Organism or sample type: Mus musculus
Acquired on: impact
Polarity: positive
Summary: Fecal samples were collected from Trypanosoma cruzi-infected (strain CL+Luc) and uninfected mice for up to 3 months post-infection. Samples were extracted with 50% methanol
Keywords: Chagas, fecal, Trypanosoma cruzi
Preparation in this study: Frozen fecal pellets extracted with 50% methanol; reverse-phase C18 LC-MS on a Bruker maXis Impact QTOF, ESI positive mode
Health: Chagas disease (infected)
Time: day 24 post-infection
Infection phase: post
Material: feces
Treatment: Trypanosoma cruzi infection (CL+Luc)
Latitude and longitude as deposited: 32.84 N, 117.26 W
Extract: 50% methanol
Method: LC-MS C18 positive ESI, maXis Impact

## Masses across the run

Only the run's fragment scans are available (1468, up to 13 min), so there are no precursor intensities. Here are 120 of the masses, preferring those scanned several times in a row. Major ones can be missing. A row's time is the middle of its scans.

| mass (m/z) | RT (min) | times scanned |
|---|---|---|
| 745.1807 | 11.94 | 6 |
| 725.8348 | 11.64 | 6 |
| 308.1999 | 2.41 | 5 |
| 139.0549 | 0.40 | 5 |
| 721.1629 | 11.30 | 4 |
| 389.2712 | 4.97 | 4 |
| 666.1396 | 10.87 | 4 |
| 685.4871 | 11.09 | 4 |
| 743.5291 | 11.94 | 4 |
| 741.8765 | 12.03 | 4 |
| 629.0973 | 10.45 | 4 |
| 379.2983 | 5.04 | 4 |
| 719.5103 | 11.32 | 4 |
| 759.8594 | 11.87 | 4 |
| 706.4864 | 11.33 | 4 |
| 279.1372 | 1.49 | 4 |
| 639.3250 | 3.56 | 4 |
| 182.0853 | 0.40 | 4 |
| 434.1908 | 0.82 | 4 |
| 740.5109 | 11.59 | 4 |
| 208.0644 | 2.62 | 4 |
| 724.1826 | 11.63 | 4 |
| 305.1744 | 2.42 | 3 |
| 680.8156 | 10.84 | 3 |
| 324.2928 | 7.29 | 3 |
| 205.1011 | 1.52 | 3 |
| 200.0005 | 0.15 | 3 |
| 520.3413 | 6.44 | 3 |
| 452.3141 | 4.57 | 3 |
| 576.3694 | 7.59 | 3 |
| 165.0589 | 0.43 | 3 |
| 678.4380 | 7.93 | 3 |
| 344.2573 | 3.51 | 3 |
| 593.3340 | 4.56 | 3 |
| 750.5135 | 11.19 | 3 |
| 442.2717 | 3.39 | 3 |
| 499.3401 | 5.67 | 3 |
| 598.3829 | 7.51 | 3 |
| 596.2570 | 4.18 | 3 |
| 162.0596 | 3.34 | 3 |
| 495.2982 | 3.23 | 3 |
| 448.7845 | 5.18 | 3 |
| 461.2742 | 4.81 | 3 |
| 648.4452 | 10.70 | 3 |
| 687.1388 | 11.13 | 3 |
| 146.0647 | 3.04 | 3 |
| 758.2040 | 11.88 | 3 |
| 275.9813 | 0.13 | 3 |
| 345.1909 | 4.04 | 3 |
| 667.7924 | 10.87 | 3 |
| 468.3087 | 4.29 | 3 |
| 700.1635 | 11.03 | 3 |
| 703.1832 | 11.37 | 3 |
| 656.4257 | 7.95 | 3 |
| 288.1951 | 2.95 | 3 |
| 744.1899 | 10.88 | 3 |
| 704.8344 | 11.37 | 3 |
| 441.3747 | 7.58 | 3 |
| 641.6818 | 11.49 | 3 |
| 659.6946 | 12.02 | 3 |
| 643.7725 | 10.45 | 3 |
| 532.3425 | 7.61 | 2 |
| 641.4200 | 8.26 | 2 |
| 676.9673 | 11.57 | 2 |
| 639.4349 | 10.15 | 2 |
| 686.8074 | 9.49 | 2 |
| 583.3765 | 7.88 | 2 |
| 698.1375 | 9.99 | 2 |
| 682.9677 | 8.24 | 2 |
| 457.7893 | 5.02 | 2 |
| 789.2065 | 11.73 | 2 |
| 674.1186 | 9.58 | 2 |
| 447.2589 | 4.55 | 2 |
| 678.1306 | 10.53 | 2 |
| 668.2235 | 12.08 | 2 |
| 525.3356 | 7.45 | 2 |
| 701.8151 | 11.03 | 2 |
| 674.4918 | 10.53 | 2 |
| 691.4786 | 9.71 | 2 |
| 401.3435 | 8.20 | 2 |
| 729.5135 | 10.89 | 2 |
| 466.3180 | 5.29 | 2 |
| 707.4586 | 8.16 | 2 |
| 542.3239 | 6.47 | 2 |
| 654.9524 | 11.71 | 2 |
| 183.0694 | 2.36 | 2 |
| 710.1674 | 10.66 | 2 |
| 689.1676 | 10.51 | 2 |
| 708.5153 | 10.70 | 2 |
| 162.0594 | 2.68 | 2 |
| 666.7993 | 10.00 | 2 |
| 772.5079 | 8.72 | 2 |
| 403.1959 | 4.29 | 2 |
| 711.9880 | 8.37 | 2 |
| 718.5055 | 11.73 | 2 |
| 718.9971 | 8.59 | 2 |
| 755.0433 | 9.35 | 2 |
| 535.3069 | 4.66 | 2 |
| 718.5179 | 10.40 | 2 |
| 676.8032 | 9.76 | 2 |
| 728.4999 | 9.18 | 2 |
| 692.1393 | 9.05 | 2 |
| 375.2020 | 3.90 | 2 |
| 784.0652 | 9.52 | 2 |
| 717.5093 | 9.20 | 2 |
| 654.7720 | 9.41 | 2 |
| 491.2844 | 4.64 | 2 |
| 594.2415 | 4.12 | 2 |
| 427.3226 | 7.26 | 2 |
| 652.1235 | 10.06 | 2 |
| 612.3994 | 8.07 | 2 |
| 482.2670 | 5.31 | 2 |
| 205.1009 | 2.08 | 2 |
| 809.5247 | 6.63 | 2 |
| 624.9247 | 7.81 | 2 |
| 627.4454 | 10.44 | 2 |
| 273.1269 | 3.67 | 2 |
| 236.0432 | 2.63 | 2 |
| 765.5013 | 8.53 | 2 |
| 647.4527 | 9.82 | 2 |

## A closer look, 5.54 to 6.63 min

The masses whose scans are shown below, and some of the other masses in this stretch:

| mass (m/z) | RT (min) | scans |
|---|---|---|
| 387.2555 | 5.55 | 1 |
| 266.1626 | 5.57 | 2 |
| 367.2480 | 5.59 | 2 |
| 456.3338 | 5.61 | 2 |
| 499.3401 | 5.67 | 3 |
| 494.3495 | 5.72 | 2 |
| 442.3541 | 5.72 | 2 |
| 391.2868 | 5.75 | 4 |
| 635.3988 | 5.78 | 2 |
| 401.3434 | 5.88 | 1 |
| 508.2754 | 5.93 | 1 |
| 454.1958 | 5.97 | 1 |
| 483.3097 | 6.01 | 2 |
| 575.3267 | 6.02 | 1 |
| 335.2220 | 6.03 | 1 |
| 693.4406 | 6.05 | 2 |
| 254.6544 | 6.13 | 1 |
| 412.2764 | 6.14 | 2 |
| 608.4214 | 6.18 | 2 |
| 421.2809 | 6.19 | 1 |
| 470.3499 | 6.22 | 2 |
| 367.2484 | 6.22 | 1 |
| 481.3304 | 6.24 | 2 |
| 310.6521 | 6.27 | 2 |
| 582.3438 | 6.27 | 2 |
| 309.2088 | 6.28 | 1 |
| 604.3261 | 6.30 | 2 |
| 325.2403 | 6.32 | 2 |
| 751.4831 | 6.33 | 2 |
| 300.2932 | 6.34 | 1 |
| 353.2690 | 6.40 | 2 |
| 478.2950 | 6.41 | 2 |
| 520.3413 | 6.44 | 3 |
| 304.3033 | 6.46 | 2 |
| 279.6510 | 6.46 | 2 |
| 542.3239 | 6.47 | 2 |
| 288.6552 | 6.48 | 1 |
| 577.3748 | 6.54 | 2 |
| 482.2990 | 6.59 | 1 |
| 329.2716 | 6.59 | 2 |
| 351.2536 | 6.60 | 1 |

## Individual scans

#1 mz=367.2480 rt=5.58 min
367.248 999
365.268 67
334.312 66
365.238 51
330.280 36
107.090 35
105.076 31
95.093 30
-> Ion formula probably C19H36NaO5+. This ion alone may not settle the call.

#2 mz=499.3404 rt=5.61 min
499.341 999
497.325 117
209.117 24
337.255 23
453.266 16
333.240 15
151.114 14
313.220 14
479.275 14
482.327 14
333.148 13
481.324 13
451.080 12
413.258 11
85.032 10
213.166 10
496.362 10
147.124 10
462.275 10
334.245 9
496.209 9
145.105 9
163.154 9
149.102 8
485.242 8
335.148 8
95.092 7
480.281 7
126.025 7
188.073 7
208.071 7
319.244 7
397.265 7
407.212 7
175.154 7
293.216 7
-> Ion formula probably C29H48NaO5+. A better scan would help confirm this.

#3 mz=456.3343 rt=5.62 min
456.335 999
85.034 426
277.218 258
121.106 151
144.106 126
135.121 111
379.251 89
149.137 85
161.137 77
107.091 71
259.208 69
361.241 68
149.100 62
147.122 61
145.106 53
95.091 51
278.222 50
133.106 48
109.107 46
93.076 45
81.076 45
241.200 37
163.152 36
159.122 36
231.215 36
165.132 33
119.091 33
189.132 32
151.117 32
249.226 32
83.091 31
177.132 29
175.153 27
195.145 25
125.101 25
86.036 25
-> Ion formula probably C25H46NO6+.

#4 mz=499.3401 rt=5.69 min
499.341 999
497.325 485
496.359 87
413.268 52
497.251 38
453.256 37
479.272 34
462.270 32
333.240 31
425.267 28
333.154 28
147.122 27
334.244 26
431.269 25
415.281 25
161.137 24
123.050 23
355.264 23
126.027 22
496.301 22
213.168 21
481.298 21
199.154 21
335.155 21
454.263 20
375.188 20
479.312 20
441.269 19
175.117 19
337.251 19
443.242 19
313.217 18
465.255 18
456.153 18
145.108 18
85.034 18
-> Ion formula probably C29H48NaO5+. A better scan would help confirm this.

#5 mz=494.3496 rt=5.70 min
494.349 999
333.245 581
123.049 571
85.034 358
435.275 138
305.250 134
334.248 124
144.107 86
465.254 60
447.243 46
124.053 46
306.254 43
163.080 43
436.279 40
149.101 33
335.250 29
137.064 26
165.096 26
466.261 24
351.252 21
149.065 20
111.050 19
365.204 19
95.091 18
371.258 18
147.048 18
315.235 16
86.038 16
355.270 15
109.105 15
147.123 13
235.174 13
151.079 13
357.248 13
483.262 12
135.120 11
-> Ion formula probably C28H48NO6+. A better scan would help confirm this.

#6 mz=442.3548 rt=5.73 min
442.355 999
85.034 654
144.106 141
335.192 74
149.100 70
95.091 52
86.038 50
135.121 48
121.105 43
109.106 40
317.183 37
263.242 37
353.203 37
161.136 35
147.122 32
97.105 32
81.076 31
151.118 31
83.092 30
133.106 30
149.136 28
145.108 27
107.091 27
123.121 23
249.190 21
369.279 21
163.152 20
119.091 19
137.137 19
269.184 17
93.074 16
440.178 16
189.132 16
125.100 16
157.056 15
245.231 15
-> Ion formula probably C25H48NO5+.

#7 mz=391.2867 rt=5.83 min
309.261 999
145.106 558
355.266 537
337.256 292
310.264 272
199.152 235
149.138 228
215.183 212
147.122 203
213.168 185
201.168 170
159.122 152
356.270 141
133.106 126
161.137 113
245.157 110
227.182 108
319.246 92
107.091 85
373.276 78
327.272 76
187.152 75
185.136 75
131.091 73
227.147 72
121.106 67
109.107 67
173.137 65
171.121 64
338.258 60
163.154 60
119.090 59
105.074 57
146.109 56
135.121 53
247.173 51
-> Composition C24H39O4+; not identified further. A better scan would help confirm this.

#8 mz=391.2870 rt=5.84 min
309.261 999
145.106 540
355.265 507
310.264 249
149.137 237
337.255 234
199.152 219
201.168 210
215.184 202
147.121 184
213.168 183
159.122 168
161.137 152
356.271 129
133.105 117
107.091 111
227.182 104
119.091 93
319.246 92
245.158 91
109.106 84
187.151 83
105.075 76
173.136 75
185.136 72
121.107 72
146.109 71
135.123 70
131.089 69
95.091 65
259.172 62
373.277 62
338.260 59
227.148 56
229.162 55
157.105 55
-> Composition C24H39O4+; not identified further. A better scan would help confirm this. Much of the strong signal is not assigned to this ion.

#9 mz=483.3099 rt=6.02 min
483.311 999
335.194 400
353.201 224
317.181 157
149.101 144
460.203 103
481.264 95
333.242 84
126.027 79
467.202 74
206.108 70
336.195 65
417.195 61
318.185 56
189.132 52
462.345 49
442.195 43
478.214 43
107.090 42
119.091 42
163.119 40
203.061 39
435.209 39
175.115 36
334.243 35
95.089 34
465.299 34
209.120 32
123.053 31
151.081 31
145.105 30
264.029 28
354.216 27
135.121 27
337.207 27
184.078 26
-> Formula: undetermined. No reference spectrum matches.

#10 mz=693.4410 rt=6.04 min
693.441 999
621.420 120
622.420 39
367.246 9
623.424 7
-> Ion C33H66NaO13+, likely [M+Na]+ of C33H66O13; structure open. This ion alone may not settle the call.

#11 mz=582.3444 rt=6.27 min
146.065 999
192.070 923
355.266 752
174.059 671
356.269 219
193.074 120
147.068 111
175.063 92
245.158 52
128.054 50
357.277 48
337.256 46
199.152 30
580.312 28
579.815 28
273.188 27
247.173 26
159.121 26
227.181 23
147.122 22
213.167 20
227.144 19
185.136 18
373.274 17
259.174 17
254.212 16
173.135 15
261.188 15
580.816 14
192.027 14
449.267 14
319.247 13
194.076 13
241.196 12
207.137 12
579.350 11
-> Composition C34H48NO7+; not identified further. A better scan would help confirm this.

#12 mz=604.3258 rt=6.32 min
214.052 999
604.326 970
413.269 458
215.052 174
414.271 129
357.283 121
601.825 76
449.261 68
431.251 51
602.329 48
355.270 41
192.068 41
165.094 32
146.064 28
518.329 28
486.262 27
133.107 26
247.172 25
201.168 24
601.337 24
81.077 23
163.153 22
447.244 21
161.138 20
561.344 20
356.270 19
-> Ion formula probably C34H47NNaO7+.
Fragment ions: 604.326 = precursor; 357.283 = C24H37O2+; 214.052 = C12H8NO3+; 192.068 = C10H10NO3+
Candidates for C34H47NO7 [M+Na]+, with the chance of each: CC(CCC(=O)O)C1CCC2C3C(O)CC4CC(OC(=O)CC5C(=O)Nc6ccccc65)CCC4(C)C3CC(O)C12C (in silico), p=0.23; not listed, p=0.77

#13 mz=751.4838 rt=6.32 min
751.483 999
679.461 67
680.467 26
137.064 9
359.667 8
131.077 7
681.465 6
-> Ion formula probably C36H72NaO14+. This ion alone may not settle the call.

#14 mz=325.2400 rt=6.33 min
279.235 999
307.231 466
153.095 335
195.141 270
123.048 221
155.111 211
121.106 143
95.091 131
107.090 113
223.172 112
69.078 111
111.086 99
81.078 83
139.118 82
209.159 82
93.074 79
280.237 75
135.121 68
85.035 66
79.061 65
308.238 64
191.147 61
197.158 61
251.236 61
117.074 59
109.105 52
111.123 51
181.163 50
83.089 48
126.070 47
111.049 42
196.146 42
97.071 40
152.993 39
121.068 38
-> Ion formula probably C19H33O4+.
Fragment ions: 307.231 = C19H31O3+; 279.235 = C18H31O2+; 251.236 = C17H31O+; 223.172 = C14H23O2+; 195.141 = C12H19O2+

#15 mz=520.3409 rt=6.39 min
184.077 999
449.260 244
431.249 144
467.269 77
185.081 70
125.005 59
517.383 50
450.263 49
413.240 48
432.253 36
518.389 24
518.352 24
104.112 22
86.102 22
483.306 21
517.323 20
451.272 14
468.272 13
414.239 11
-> Ion C26H51NO7P+, likely [M+H]+ of C26H50NO7P; structure open.
Fragment ions: 184.077 = C12H10NO+

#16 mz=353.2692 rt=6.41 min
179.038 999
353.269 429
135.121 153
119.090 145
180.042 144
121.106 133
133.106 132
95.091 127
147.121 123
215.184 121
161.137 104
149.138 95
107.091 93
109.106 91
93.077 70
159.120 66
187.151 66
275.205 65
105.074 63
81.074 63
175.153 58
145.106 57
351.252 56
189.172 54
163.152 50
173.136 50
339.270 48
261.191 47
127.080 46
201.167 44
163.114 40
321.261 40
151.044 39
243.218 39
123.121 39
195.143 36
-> Ion formula probably C21H37O4+. A better scan would help confirm this. Much of the strong signal is not assigned to this ion.

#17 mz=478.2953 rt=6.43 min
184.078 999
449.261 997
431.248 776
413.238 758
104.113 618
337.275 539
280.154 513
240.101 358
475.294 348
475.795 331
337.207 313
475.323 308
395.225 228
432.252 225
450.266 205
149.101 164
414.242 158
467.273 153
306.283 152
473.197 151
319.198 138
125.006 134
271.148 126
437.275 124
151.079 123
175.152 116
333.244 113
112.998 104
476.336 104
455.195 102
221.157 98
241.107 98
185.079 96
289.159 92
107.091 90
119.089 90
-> Composition C23H45NO7P+; not identified further.

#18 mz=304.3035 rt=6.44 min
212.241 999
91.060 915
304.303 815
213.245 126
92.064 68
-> Composition C21H38N+; not identified further. A better scan would help confirm this. Much of the strong signal is not assigned to this ion.

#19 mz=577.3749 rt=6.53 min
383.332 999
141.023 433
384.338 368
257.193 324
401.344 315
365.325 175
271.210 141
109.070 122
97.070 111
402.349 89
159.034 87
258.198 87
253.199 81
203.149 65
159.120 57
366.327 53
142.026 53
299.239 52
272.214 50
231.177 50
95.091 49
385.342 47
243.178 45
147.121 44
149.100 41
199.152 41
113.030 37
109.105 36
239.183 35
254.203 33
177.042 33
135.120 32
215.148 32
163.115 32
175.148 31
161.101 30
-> Ion C33H53O8+, likely [M+H]+ of C33H52O8; structure open.
Fragment ions: 401.344 = C27H45O2+; 383.332 = C27H43O+; 365.325 = C27H41+; 299.239 = C21H31O+; 257.193 = C18H25O+; 253.199 = C19H25+; 243.178 = C17H23O+; 231.177 = C16H23O+

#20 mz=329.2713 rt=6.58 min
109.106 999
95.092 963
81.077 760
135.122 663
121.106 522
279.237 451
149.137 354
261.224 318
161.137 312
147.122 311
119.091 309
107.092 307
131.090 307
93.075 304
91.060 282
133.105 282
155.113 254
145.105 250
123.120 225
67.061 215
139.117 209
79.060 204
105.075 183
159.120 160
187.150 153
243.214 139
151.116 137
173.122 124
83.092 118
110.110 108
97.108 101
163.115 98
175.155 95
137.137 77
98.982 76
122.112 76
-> Composition C19H37O4+; not identified further. Much of the strong signal is not assigned to this ion.

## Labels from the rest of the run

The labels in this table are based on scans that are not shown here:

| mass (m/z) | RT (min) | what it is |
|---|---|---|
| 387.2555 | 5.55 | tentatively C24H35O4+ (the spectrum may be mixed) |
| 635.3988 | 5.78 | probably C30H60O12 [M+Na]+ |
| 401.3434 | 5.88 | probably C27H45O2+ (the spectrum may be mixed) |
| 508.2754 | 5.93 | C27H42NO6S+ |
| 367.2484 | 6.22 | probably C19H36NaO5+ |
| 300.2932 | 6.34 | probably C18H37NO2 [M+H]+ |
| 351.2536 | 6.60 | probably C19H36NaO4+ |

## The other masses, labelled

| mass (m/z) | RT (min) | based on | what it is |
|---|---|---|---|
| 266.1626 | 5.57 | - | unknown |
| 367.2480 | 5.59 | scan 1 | tentatively C19H36NaO5+ |
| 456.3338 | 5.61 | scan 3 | tentatively C25H46NO6+ |
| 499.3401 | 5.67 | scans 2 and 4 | tentatively C29H48NaO5+ |
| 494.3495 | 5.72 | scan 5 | tentatively C28H48NO6+ |
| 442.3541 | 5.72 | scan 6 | tentatively C25H48NO5+ |
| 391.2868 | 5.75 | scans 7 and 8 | probably C24H39O4+ |
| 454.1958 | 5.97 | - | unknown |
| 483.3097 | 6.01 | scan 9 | unknown |
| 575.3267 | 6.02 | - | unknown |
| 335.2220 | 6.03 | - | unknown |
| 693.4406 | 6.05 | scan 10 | probably C33H66O13 [M+Na]+ |
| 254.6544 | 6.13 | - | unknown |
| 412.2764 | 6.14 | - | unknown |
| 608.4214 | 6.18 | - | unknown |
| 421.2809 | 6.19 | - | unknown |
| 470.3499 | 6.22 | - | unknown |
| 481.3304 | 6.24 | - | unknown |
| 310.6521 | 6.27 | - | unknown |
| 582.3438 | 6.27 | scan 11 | probably C34H48NO7+ |
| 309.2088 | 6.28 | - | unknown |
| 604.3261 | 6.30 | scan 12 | tentatively C34H47NNaO7+ |
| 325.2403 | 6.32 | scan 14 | tentatively C19H33O4+ |
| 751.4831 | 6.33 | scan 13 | tentatively C36H72NaO14+ |
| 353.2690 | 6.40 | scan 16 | tentatively C21H37O4+ (the spectrum may be mixed) |
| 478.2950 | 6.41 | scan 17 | probably C23H45NO7P+ |
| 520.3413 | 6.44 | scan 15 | probably C26H50NO7P [M+H]+ |
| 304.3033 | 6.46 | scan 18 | probably C21H38N+ (the spectrum may be mixed) |
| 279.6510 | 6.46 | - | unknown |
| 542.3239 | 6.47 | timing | probably [M+Na]+ of the molecule that gives 520.3413 (C26H50NO7P) |
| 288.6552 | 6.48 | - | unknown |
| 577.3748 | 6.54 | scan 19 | probably C33H52O8 [M+H]+ |
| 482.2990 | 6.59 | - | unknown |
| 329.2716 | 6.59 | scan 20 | probably C19H37O4+ (the spectrum may be mixed) |

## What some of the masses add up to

- At 6.44 min, 2 masses probably come from one molecule, C26H50NO7P: 520.3413 [M+H]+ and 542.3239 [M+Na]+.